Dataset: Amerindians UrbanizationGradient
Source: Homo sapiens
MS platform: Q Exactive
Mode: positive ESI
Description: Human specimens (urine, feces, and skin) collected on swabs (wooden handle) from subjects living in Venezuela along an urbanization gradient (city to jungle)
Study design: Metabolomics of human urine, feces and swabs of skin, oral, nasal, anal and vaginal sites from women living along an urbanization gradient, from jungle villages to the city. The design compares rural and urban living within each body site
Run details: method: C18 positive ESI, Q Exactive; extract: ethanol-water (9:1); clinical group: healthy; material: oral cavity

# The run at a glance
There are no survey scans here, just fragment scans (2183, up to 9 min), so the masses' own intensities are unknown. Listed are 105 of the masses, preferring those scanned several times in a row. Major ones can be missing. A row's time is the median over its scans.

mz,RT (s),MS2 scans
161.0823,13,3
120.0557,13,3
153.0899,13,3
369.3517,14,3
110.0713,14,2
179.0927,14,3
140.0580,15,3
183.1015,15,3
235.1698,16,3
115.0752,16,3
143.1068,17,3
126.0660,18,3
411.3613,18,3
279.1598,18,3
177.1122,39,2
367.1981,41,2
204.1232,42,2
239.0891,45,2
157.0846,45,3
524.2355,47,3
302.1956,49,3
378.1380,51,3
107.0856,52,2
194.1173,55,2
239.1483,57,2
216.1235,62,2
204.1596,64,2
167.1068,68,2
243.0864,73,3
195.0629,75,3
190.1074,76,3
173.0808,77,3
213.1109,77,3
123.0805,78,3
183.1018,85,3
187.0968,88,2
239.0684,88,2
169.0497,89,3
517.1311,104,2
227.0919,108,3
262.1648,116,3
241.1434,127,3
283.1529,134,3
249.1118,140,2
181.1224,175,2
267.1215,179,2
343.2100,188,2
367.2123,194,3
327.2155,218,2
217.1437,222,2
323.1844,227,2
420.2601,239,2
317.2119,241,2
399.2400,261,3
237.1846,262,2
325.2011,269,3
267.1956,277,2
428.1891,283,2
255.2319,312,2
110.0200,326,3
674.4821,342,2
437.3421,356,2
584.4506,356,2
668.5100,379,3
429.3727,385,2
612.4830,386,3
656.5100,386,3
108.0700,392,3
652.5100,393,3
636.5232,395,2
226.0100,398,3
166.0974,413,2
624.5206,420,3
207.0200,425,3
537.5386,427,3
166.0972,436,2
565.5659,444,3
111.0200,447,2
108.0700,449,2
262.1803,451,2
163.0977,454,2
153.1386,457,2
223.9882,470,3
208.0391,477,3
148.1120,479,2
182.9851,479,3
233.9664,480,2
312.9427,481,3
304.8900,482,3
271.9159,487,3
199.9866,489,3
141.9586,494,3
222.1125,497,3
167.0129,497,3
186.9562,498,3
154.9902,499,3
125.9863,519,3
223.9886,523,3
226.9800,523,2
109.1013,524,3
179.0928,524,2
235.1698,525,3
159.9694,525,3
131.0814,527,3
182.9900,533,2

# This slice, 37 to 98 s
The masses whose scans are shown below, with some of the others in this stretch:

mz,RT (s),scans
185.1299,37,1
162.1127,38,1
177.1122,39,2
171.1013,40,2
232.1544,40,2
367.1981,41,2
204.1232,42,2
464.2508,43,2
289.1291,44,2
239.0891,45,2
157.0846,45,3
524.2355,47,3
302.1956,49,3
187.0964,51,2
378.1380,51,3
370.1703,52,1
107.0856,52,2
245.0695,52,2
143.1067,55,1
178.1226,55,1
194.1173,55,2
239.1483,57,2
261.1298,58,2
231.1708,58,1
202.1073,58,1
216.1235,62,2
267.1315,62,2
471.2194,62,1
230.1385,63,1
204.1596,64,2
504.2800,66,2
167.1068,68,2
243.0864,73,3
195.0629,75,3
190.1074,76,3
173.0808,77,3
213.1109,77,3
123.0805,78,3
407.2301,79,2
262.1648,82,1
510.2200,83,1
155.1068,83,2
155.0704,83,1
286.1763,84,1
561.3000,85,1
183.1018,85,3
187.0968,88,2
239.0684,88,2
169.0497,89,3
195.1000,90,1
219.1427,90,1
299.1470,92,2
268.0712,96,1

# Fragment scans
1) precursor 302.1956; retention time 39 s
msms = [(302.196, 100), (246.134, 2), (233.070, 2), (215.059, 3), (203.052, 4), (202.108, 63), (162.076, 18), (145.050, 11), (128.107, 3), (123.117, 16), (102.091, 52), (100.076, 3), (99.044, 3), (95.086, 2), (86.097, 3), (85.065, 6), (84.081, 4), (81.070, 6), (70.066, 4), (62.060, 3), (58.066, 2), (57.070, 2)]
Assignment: C15H28NO5+; most likely C15H27NO5 as [M+H]+. No structure assigned.
Assigned peaks: m/z 62.060 C2H8NO+; m/z 70.066 C4H8N+; m/z 81.070 C6H9+; m/z 84.081 C5H10N+; m/z 85.065 C5H9O+; m/z 86.097 C5H12N+; m/z 99.044 C5H7O2+; m/z 100.076 C5H10NO+; m/z 102.091 C5H12NO+; m/z 123.117 C9H15+ (C6H13NO5 lost); m/z 128.107 C7H14NO+ (C8H14O4 lost); m/z 145.050 C6H9O4+ (C9H19NO lost); m/z 162.076 C6H12NO4+ (C9H16O lost); m/z 202.108 C9H16NO4+ (C6H12O lost); m/z 302.196 C15H28NO5+ (precursor)

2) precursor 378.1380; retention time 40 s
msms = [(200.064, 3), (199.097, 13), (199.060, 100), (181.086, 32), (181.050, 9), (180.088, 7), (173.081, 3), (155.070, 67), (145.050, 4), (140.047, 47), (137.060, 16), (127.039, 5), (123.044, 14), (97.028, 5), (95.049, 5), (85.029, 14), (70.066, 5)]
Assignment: Glucosyringic acid, COc1cc(C(=O)O)cc(OC)c1OC1OC(CO)C(O)C(O)C1O or a close isomer (C15H20O10, [M+NH4]+). Likely class: Tannins.
Assigned peaks: m/z 85.029 C4H5O2+; m/z 95.049 C6H7O+; m/z 97.028 C5H5O2+; m/z 123.044 C7H7O2+; m/z 127.039 C6H7O3+; m/z 137.060 C8H9O2+; m/z 140.047 C7H8O3+•; m/z 145.050 C6H9O4+; m/z 155.070 C8H11O3+; m/z 180.088 C6H14NO5+ (C9H10O5 lost); m/z 181.050 C9H9O4+ (C6H15NO6 lost); m/z 181.086 C10H13O3+ (C5H11NO7 lost); m/z 199.060 C9H11O5+ (C6H13NO5 lost); m/z 199.097 C10H15O4+ (C5H9NO6 lost)
Candidates for C15H20O10 [M+NH4]+, with the chance of each: Glucosyringic acid, COc1cc(C(=O)O)cc(OC)c1OC1OC(CO)C(O)C(O)C1O: 35%; Benzoic acid + 1O, 2MeO, O-Hex, COc1cc(C(=O)OC2OC(CO)C(O)C(O)C2O)cc(OC)c1O: 18%; other: 47%

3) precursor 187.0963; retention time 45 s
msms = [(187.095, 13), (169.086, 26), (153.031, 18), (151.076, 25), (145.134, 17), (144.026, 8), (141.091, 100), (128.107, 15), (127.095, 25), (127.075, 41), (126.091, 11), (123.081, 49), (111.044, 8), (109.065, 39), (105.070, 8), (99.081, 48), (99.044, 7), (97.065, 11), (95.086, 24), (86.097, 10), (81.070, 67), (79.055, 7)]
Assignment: Level 4: C9H15O4+.
Assigned peaks: m/z 79.055 C6H7+ (C3H8O4 lost); m/z 81.070 C6H9+ (C3H6O4 lost); m/z 95.086 C7H11+ (C2H4O4 lost); m/z 97.065 C6H9O+ (C3H6O3 lost); m/z 99.044 C5H7O2+ (C4H8O2 lost); m/z 99.081 C6H11O+ (C3H4O3 lost); m/z 105.070 C8H9+; m/z 109.065 C7H9O+ (C2H6O3 lost); m/z 111.044 C6H7O2+ (C3H8O2 lost); m/z 127.075 C7H11O2+ (C2H4O2 lost); m/z 141.091 C8H13O2+ (CH2O2 lost); m/z 151.076 C9H11O2+ (2 H2O lost); m/z 169.086 C9H13O3+ (H2O lost); m/z 187.095 C9H15O4+ (precursor)

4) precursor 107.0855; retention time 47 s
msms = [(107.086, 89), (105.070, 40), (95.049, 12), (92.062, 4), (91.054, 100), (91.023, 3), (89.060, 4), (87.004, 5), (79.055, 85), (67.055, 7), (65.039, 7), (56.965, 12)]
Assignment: Composition C8H11+; not identified further.
Assigned peaks: m/z 65.039 C5H5+ (C3H6 lost); m/z 67.055 C5H7+ (C3H4 lost); m/z 79.055 C6H7+ (C2H4 lost); m/z 91.054 C7H7+ (CH4 lost); m/z 107.086 C8H11+ (precursor)
Candidates for C8H12O [M+H-H2O]+, with the chance of each: 2,5-dimethylcyclohexa-2,4-dien-1-ol, CC1=CC=C(C)C(O)C1: 7%; 1,5-dimethylcyclohexa-2,4-dien-1-ol, CC1=CC=CC(C)(O)C1: 6%; 1,4-dimethylcyclohexa-2,4-dien-1-ol, CC1=CCC(C)(O)C=C1: 5%; other: 82%

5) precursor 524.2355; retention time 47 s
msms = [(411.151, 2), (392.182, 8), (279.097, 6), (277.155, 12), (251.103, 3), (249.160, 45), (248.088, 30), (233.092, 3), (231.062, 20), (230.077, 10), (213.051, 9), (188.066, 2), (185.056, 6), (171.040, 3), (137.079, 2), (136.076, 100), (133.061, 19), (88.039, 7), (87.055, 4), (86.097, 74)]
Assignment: C23H34N5O9+; most likely C23H33N5O9 as [M+H]+. No structure assigned. Likely class: Polypeptides.
Assigned peaks: m/z 86.097 C5H12N+; m/z 88.039 C3H6NO2+; m/z 133.061 C4H9N2O3+; m/z 136.076 C8H10NO+; m/z 185.056 C7H9N2O4+; m/z 213.051 C8H9N2O5+; m/z 230.077 C8H12N3O5+; m/z 231.062 C8H11N2O6+; m/z 248.088 C8H14N3O6+; m/z 249.160 C14H21N2O2+; m/z 277.155 C15H21N2O3+; m/z 392.182 C19H26N3O6+ (C4H8N2O3 lost)

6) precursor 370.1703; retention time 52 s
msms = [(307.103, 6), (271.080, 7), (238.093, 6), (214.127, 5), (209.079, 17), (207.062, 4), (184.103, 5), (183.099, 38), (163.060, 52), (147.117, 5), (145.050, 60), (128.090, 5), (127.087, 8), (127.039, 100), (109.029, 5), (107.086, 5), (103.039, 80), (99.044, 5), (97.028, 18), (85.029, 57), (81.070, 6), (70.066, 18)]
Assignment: C14H28NO10+; most likely C14H24O10 as [M+NH4]+. No structure assigned. Likely class: Saccharolipids.
Assigned peaks: m/z 81.070 C6H9+; m/z 85.029 C4H5O2+; m/z 97.028 C5H5O2+; m/z 99.044 C5H7O2+; m/z 103.039 C4H7O3+; m/z 107.086 C8H11+; m/z 109.029 C6H5O2+; m/z 127.039 C6H7O3+; m/z 145.050 C6H9O4+; m/z 147.117 C11H15+; m/z 163.060 C6H11O5+; m/z 238.093 C8H16NO7+ (C6H12O3 lost); m/z 271.080 C12H15O7+; m/z 307.103 C12H19O9+
Candidates for C14H24O10 [M+NH4]+, with the chance of each: CCOC1OC(COC(=O)CC(C)(O)CC(=O)O)C(O)C(O)C1O: 23%; CCOC1OC(CO)C(OC(=O)CC(C)(O)CC(=O)O)C(O)C1O: 7%; other: 70%

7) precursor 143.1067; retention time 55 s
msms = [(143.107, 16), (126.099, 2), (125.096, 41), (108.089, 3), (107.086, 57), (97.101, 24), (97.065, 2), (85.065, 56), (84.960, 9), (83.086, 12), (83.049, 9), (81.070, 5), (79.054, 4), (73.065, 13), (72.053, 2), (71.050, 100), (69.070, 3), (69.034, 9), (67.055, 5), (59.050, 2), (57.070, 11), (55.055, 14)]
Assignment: Composition C8H15O2+; not identified further.
Assigned peaks: m/z 55.055 C4H7+ (C4H8O2 lost); m/z 57.070 C4H9+ (C4H6O2 lost); m/z 67.055 C5H7+ (C3H8O2 lost); m/z 69.034 C4H5O+ (C4H10O lost); m/z 71.050 C4H7O+ (C4H8O lost); m/z 73.065 C4H9O+ (C4H6O lost); m/z 79.054 C6H7+; m/z 81.070 C6H9+ (C2H6O2 lost); m/z 83.049 C5H7O+ (C3H8O lost); m/z 83.086 C6H11+ (C2H4O2 lost); m/z 85.065 C5H9O+ (C3H6O lost); m/z 97.101 C7H13+ (CH2O2 lost); m/z 107.086 C8H11+ (2 H2O lost); m/z 143.107 C8H15O2+ (precursor)

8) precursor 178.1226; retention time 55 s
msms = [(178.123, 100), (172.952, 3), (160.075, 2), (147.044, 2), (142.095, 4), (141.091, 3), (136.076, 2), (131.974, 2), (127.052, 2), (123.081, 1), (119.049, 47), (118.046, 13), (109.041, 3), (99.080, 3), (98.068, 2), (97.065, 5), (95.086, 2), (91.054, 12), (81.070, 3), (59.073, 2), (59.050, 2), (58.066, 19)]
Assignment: Composition C11H16NO+; not identified further.
Assigned peaks: m/z 58.066 C3H8N+ (C8H8O lost); m/z 81.070 C6H9+ (C5H7NO lost); m/z 91.054 C7H7+ (C4H9NO lost); m/z 97.065 C6H9O+ (C5H7N lost); m/z 99.080 C6H11O+ (C5H5N lost); m/z 119.049 C8H7O+ (C3H9N lost); m/z 136.076 C8H10NO+ (C3H6 lost); m/z 178.123 C11H16NO+ (precursor)
Candidates for C11H16NO [M]+, with the chance of each: (2-formylphenyl)methyl-trimethylazanium, C[N+](C)(C)Cc1ccccc1C=O: 16%; trimethyl(phenacyl)azanium, C[N+](C)(C)CC(=O)c1ccccc1: 9%; (3-formylphenyl)methyl-trimethylazanium, C[N+](C)(C)Cc1cccc(C=O)c1: 6%; other: 69%

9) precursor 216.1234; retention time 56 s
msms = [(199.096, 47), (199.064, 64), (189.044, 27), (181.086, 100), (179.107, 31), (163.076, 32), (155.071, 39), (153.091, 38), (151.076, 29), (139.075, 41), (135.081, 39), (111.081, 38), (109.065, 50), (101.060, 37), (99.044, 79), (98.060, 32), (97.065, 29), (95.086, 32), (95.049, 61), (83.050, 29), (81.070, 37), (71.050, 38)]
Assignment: Composition C10H18NO4+; not identified further.
Assigned peaks: m/z 71.050 C4H7O+ (C6H11NO3 lost); m/z 81.070 C6H9+ (C4H9NO4 lost); m/z 83.050 C5H7O+ (C5H11NO3 lost); m/z 95.049 C6H7O+ (C4H11NO3 lost); m/z 95.086 C7H11+ (C3H7NO4 lost); m/z 97.065 C6H9O+ (C4H9NO3 lost); m/z 99.044 C5H7O2+ (C5H11NO2 lost); m/z 101.060 C5H9O2+ (C5H9NO2 lost); m/z 109.065 C7H9O+ (C3H9NO3 lost); m/z 111.081 C7H11O+ (C3H7NO3 lost); m/z 135.081 C9H11O+; m/z 139.075 C8H11O2+ (C2H7NO2 lost); m/z 151.076 C9H11O2+; m/z 153.091 C9H13O2+ (CH5NO2 lost); m/z 155.071 C8H11O3+ (C2H7NO lost); m/z 163.076 C10H11O2+ (2 H2O + NH3 lost); m/z 181.086 C10H13O3+ (H2O + NH3 lost); m/z 199.096 C10H15O4+ (NH3 lost)

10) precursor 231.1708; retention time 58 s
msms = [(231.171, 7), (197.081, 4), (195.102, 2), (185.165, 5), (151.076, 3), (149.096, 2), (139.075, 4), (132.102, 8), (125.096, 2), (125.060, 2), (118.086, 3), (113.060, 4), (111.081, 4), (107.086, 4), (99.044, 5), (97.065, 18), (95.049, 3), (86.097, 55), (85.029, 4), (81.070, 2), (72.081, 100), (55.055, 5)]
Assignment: Formula C11H22N2O3, ion [M+H]+. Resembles ValylIsoleucine (CCC(C)C(NC(=O)C(N)C(C)C)C(=O)O) but not peak for peak; possibly an isomer. Class: Carboxylic acids and derivatives.
Assigned peaks: m/z 55.055 C4H7+ (C7H16N2O3 lost); m/z 72.081 C4H10N+ (C7H13NO3 lost); m/z 86.097 C5H12N+ (C6H11NO3 lost); m/z 132.102 C6H14NO2+ (C5H9NO lost); m/z 185.165 C10H21N2O+ (CH2O2 lost); m/z 231.171 C11H23N2O3+ (precursor)

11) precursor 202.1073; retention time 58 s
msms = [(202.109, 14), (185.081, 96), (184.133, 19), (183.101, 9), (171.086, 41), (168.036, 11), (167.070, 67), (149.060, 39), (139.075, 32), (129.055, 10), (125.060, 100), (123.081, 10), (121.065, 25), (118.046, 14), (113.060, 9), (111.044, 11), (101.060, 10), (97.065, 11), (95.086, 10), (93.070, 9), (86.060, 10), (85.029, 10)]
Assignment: Composition C9H16NO4+; not identified further.
Assigned peaks: m/z 85.029 C4H5O2+ (C5H11NO2 lost); m/z 93.070 C7H9+ (C2H7NO4 lost); m/z 95.086 C7H11+ (C2H5NO4 lost); m/z 97.065 C6H9O+ (C3H7NO3 lost); m/z 101.060 C5H9O2+ (C4H7NO2 lost); m/z 111.044 C6H7O2+ (C3H9NO2 lost); m/z 113.060 C6H9O2+ (C3H7NO2 lost); m/z 121.065 C8H9O+; m/z 125.060 C7H9O2+ (C2H7NO2 lost); m/z 129.055 C6H9O3+ (C3H7NO lost); m/z 139.075 C8H11O2+ (CH5NO2 lost); m/z 149.060 C9H9O2+ (2 H2O + NH3 lost); m/z 167.070 C9H11O3+ (H2O + NH3 lost); m/z 185.081 C9H13O4+ (NH3 lost); m/z 202.109 C9H16NO4+ (precursor)

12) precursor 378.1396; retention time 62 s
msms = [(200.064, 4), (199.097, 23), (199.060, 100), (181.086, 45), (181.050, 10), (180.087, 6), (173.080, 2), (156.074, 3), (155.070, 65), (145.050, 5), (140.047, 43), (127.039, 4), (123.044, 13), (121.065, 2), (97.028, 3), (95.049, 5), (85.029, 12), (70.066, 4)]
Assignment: Glucosyringic acid, COc1cc(C(=O)O)cc(OC)c1OC1OC(CO)C(O)C(O)C1O or a close isomer (C15H20O10, [M+NH4]+). Likely class: Tannins.
Assigned peaks: m/z 85.029 C4H5O2+; m/z 95.049 C6H7O+; m/z 123.044 C7H7O2+; m/z 127.039 C6H7O3+; m/z 140.047 C7H8O3+•; m/z 145.050 C6H9O4+; m/z 155.070 C8H11O3+; m/z 180.087 C6H14NO5+ (C9H10O5 lost); m/z 181.050 C9H9O4+ (C6H15NO6 lost); m/z 181.086 C10H13O3+ (C5H11NO7 lost); m/z 199.060 C9H11O5+ (C6H13NO5 lost); m/z 199.097 C10H15O4+ (C5H9NO6 lost)
Candidates for C15H20O10 [M+NH4]+, with the chance of each: Glucosyringic acid, COc1cc(C(=O)O)cc(OC)c1OC1OC(CO)C(O)C(O)C1O: 35%; Benzoic acid + 1O, 2MeO, O-Hex, COc1cc(C(=O)OC2OC(CO)C(O)C(O)C2O)cc(OC)c1O: 18%; other: 47%

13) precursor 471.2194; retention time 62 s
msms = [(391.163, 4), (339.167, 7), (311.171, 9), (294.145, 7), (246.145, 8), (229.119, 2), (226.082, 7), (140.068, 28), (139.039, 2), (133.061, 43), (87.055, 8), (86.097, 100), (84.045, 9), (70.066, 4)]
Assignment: C19H31N6O8+; most likely C19H30N6O8 as [M+H]+. No structure assigned. Likely class: Polypeptides.
Assigned peaks: m/z 70.066 C4H8N+; m/z 84.045 C4H6NO+; m/z 86.097 C5H12N+; m/z 87.055 C3H7N2O+; m/z 133.061 C4H9N2O3+; m/z 226.082 C9H12N3O4+; m/z 246.145 C10H20N3O4+; m/z 294.145 C14H20N3O4+ (C5H11N3O4 lost); m/z 339.167 C15H23N4O5+ (C4H8N2O3 lost); m/z 391.163 C18H23N4O6+
Candidates for C19H30N6O8 [M+H]+, with the chance of each: CC(C)CC(NC(=O)C(CC(N)=O)NC(=O)C1CCC(=O)N1)C(=O)NC(CC(N)=O)C(=O)O (in silico): 20%; other: 80%

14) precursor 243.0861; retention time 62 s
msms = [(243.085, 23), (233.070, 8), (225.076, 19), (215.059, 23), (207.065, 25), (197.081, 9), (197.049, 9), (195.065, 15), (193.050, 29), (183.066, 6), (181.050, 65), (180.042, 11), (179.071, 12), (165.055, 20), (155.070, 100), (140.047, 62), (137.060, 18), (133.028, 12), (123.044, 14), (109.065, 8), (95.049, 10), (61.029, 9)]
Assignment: C11H15O6+; most likely C11H14O6 as [M+H]+. No structure assigned. Likely class: Organooxygen compounds.
Assigned peaks: m/z 61.029 C2H5O2+ (C9H10O4 lost); m/z 95.049 C6H7O+ (C5H8O5 lost); m/z 109.065 C7H9O+ (C4H6O5 lost); m/z 123.044 C7H7O2+ (C4H8O4 lost); m/z 133.028 C8H5O2+; m/z 137.060 C8H9O2+ (C3H6O4 lost); m/z 140.047 C7H8O3+•; m/z 155.070 C8H11O3+ (C3H4O3 lost); m/z 165.055 C9H9O3+ (C2H6O3 lost); m/z 179.071 C10H11O3+ (CH2O2 + H2O lost); m/z 180.042 C9H8O4+•; m/z 181.050 C9H9O4+ (C2H6O2 lost); m/z 183.066 C9H11O4+ (C2H4O2 lost); m/z 193.050 C10H9O4+; m/z 195.065 C10H11O4+ (CH4O2 lost); m/z 197.081 C10H13O4+ (CH2O2 lost); m/z 207.065 C11H11O4+ (2 H2O lost); m/z 225.076 C11H13O5+ (H2O lost); m/z 243.085 C11H15O6+ (precursor)
Candidates for C11H14O6 [M+H]+, with the chance of each: 2,3-dihydroxy-1-(4-hydroxy-3,5-dimethoxyphenyl)propan-1-one, COc1cc(C(=O)C(O)CO)cc(OC)c1O: 48%; methyl 2-hydroxy-2-(4-hydroxy-3,5-dimethoxyphenyl)acetate, COC(=O)C(O)c1cc(OC)c(O)c(OC)c1: 4%; other: 48%

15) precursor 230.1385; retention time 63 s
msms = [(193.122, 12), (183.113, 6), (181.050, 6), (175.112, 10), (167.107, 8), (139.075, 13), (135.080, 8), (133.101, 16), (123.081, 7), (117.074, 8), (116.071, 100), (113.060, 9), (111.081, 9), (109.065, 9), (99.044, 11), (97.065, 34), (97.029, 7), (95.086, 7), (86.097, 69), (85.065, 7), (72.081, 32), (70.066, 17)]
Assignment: Composition C11H20NO4+; not identified further. Likely class: Carboxylic acids and derivatives.
Assigned peaks: m/z 70.066 C4H8N+ (C7H12O4 lost); m/z 72.081 C4H10N+ (C7H10O4 lost); m/z 85.065 C5H9O+ (C6H11NO3 lost); m/z 86.097 C5H12N+ (C6H8O4 lost); m/z 95.086 C7H11+ (C4H9NO4 lost); m/z 97.029 C5H5O2+ (C6H15NO2 lost); m/z 97.065 C6H9O+ (C5H11NO3 lost); m/z 99.044 C5H7O2+ (C6H13NO2 lost); m/z 109.065 C7H9O+ (C4H11NO3 lost); m/z 111.081 C7H11O+ (C4H9NO3 lost); m/z 113.060 C6H9O2+ (C5H11NO2 lost); m/z 116.071 C5H10NO2+ (C6H10O2 lost); m/z 135.080 C9H11O+; m/z 139.075 C8H11O2+ (C3H9NO2 lost); m/z 167.107 C10H15O2+ (CH5NO2 lost)

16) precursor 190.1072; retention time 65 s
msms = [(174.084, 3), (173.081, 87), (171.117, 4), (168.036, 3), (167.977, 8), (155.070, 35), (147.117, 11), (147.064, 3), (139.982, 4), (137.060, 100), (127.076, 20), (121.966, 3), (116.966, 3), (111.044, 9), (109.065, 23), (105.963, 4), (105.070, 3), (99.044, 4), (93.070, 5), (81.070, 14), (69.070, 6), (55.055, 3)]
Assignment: Composition C8H16NO4+; not identified further.
Assigned peaks: m/z 69.070 C5H9+ (C3H7NO4 lost); m/z 81.070 C6H9+ (C2H7NO4 lost); m/z 93.070 C7H9+; m/z 109.065 C7H9O+; m/z 111.044 C6H7O2+; m/z 127.076 C7H11O2+ (CH5NO2 lost); m/z 137.060 C8H9O2+ (2 H2O + NH3 lost); m/z 155.070 C8H11O3+ (H2O + NH3 lost); m/z 173.081 C8H13O4+ (NH3 lost)

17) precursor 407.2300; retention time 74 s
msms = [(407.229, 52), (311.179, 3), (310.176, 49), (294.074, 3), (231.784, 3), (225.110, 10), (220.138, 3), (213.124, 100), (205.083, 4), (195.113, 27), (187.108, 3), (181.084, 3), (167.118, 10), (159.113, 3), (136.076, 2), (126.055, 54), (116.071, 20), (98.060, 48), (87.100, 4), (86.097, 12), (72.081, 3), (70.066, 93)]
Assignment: C20H31N4O5+; most likely C20H30N4O5 as [M+H]+. No structure assigned.
Assigned peaks: m/z 70.066 C4H8N+; m/z 86.097 C5H12N+; m/z 98.060 C5H8NO+; m/z 116.071 C5H10NO2+; m/z 126.055 C6H8NO2+; m/z 167.118 C9H15N2O+; m/z 195.113 C10H15N2O2+; m/z 213.124 C10H17N2O3+ (C10H14N2O2 lost); m/z 310.176 C15H24N3O4+ (C5H7NO lost); m/z 407.229 C20H31N4O5+ (precursor)
Candidates for C20H30N4O5 [M+H]+, with the chance of each: O=C(O)C1CCCN1C(=O)C1CCCN1C(=O)C1CCCN1C(=O)C1CCCN1 (in silico): 22%; O=C(OC(=O)C1CCCN1C(=O)C1CCCN1)C1CCCN1C(=O)C1CCCN1: 4%; other: 74%

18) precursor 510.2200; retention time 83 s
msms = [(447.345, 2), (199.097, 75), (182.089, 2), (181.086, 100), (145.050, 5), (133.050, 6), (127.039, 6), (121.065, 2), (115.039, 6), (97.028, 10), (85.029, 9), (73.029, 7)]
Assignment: C21H36NO13+; most likely C21H32O13 as [M+NH4]+. No structure assigned.
Assigned peaks: m/z 73.029 C3H5O2+; m/z 85.029 C4H5O2+; m/z 97.028 C5H5O2+; m/z 115.039 C5H7O3+; m/z 127.039 C6H7O3+; m/z 133.050 C5H9O4+; m/z 145.050 C6H9O4+; m/z 181.086 C10H13O3+; m/z 199.097 C10H15O4+

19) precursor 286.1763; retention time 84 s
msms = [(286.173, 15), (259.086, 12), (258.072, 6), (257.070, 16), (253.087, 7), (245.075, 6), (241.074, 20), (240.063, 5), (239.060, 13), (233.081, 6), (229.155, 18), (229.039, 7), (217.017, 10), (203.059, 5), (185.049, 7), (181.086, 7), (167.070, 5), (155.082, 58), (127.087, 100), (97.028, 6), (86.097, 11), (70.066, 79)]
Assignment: C13H24N3O4+; most likely C13H23N3O4 as [M+H]+. No structure assigned. Likely class: Polypeptides.
Assigned peaks: m/z 70.066 C4H8N+; m/z 86.097 C5H12N+; m/z 97.028 C5H5O2+ (C8H19N3O2 lost); m/z 127.087 C6H11N2O+ (C7H13NO3 lost); m/z 155.082 C7H11N2O2+ (C6H13NO2 lost); m/z 167.070 C9H11O3+ (C4H13N3O lost); m/z 181.086 C10H13O3+ (C3H11N3O lost); m/z 229.155 C11H21N2O3+ (C2H3NO lost)

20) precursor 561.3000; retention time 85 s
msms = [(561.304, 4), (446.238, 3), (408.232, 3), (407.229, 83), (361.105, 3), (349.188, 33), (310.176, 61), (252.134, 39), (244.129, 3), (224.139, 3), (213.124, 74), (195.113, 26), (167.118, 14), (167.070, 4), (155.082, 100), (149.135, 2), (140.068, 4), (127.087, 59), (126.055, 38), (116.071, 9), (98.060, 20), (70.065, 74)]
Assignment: C27H41N6O7+; most likely C27H40N6O7 as [M+H]+. No structure assigned.
Assigned peaks: m/z 70.065 C4H8N+; m/z 98.060 C5H8NO+; m/z 116.071 C5H10NO2+; m/z 126.055 C6H8NO2+; m/z 127.087 C6H11N2O+; m/z 155.082 C7H11N2O2+; m/z 167.118 C9H15N2O+; m/z 195.113 C10H15N2O2+; m/z 213.124 C10H17N2O3+; m/z 252.134 C12H18N3O3+; m/z 310.176 C15H24N3O4+; m/z 349.188 C17H25N4O4+; m/z 407.229 C20H31N4O5+ (C7H10N2O2 lost); m/z 561.304 C27H41N6O7+ (precursor)
Candidates for C27H40N6O7 [M+H]+, with the chance of each: NCC(=O)N1CCCC1C(=O)N1CCCC1C(=O)N1CCCC1C(=O)N1CCCC1C(=O)N1CCCC1C(=O)O: 47%; O=C(NCC(=O)N1CCCC1C(=O)N1CCCC1C(=O)N1CCCC1C(=O)N1CCCC1C(=O)O)C1CCCN1 (in silico): 3%; other: 50%

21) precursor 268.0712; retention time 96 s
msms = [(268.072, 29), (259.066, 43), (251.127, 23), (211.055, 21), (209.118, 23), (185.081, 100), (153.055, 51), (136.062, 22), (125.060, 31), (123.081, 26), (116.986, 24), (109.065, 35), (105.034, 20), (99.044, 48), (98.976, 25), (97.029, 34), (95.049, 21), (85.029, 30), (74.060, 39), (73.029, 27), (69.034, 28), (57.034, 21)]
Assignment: Small ions: 85.029 C4H5O2+, 74.060 C3H8NO+, 73.029 C3H5O2+, 69.034 C4H5O+, 57.034 C3H5O+. No formula scored well. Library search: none.

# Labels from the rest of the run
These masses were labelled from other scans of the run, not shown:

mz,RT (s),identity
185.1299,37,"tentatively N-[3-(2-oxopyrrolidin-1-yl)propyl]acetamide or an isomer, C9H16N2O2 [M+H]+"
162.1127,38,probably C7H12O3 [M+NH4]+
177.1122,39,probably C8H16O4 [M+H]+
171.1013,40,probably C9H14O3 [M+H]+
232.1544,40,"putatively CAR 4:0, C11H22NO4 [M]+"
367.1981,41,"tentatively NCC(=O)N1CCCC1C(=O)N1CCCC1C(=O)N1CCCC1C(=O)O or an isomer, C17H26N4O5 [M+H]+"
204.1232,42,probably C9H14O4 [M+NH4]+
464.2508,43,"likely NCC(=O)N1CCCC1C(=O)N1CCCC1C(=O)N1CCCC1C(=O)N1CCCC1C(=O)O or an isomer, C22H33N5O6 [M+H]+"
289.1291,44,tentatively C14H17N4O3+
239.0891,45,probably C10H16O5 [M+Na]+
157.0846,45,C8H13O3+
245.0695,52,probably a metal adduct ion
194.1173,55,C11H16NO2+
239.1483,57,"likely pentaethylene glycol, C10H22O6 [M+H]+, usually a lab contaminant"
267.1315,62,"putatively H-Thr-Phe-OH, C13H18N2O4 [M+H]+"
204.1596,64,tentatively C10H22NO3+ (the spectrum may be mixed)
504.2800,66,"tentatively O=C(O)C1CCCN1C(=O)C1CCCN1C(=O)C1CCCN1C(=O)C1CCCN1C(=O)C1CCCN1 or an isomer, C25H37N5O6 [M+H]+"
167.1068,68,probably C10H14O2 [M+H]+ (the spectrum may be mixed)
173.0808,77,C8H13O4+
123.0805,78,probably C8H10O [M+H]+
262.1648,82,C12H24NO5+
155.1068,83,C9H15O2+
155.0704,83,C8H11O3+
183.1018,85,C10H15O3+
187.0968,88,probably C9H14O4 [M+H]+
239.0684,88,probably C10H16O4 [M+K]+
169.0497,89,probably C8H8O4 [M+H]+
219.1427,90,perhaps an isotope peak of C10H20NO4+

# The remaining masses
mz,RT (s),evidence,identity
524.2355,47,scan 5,probably C23H33N5O9 [M+H]+
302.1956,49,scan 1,probably C15H27NO5 [M+H]+
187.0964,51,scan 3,C9H15O4+
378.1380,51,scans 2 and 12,"Glucosyringic acid or an isomer, C15H20O10 [M+NH4]+"
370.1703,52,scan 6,probably C14H24O10 [M+NH4]+
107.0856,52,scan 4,C8H11+
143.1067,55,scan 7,C8H15O2+
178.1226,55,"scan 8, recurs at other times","C11H16NO+ (perhaps background, or a peak's tail)"
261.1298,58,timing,"probably [M+Na]+ of the molecule that gives 239.1483 (likely pentaethylene glycol), usually a lab contaminant"
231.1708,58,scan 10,"tentatively ValylIsoleucine or an isomer, C11H22N2O3 [M+H]+"
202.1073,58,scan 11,C9H16NO4+
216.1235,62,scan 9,C10H18NO4+
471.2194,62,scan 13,probably C19H30N6O8 [M+H]+
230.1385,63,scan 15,C11H20NO4+
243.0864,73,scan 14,probably C11H14O6 [M+H]+
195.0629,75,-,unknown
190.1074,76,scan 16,C8H16NO4+
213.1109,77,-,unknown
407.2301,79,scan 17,probably C20H30N4O5 [M+H]+
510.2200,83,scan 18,probably C21H32O13 [M+NH4]+
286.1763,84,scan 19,probably C13H23N3O4 [M+H]+
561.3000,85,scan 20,probably C27H40N6O7 [M+H]+
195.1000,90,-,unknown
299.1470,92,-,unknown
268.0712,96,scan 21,unknown

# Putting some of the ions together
- At 57 s, 2 masses probably come from one molecule, likely pentaethylene glycol (C10H22O6), usually a lab contaminant: 239.1483 [M+H]+ and 261.1298 [M+Na]+.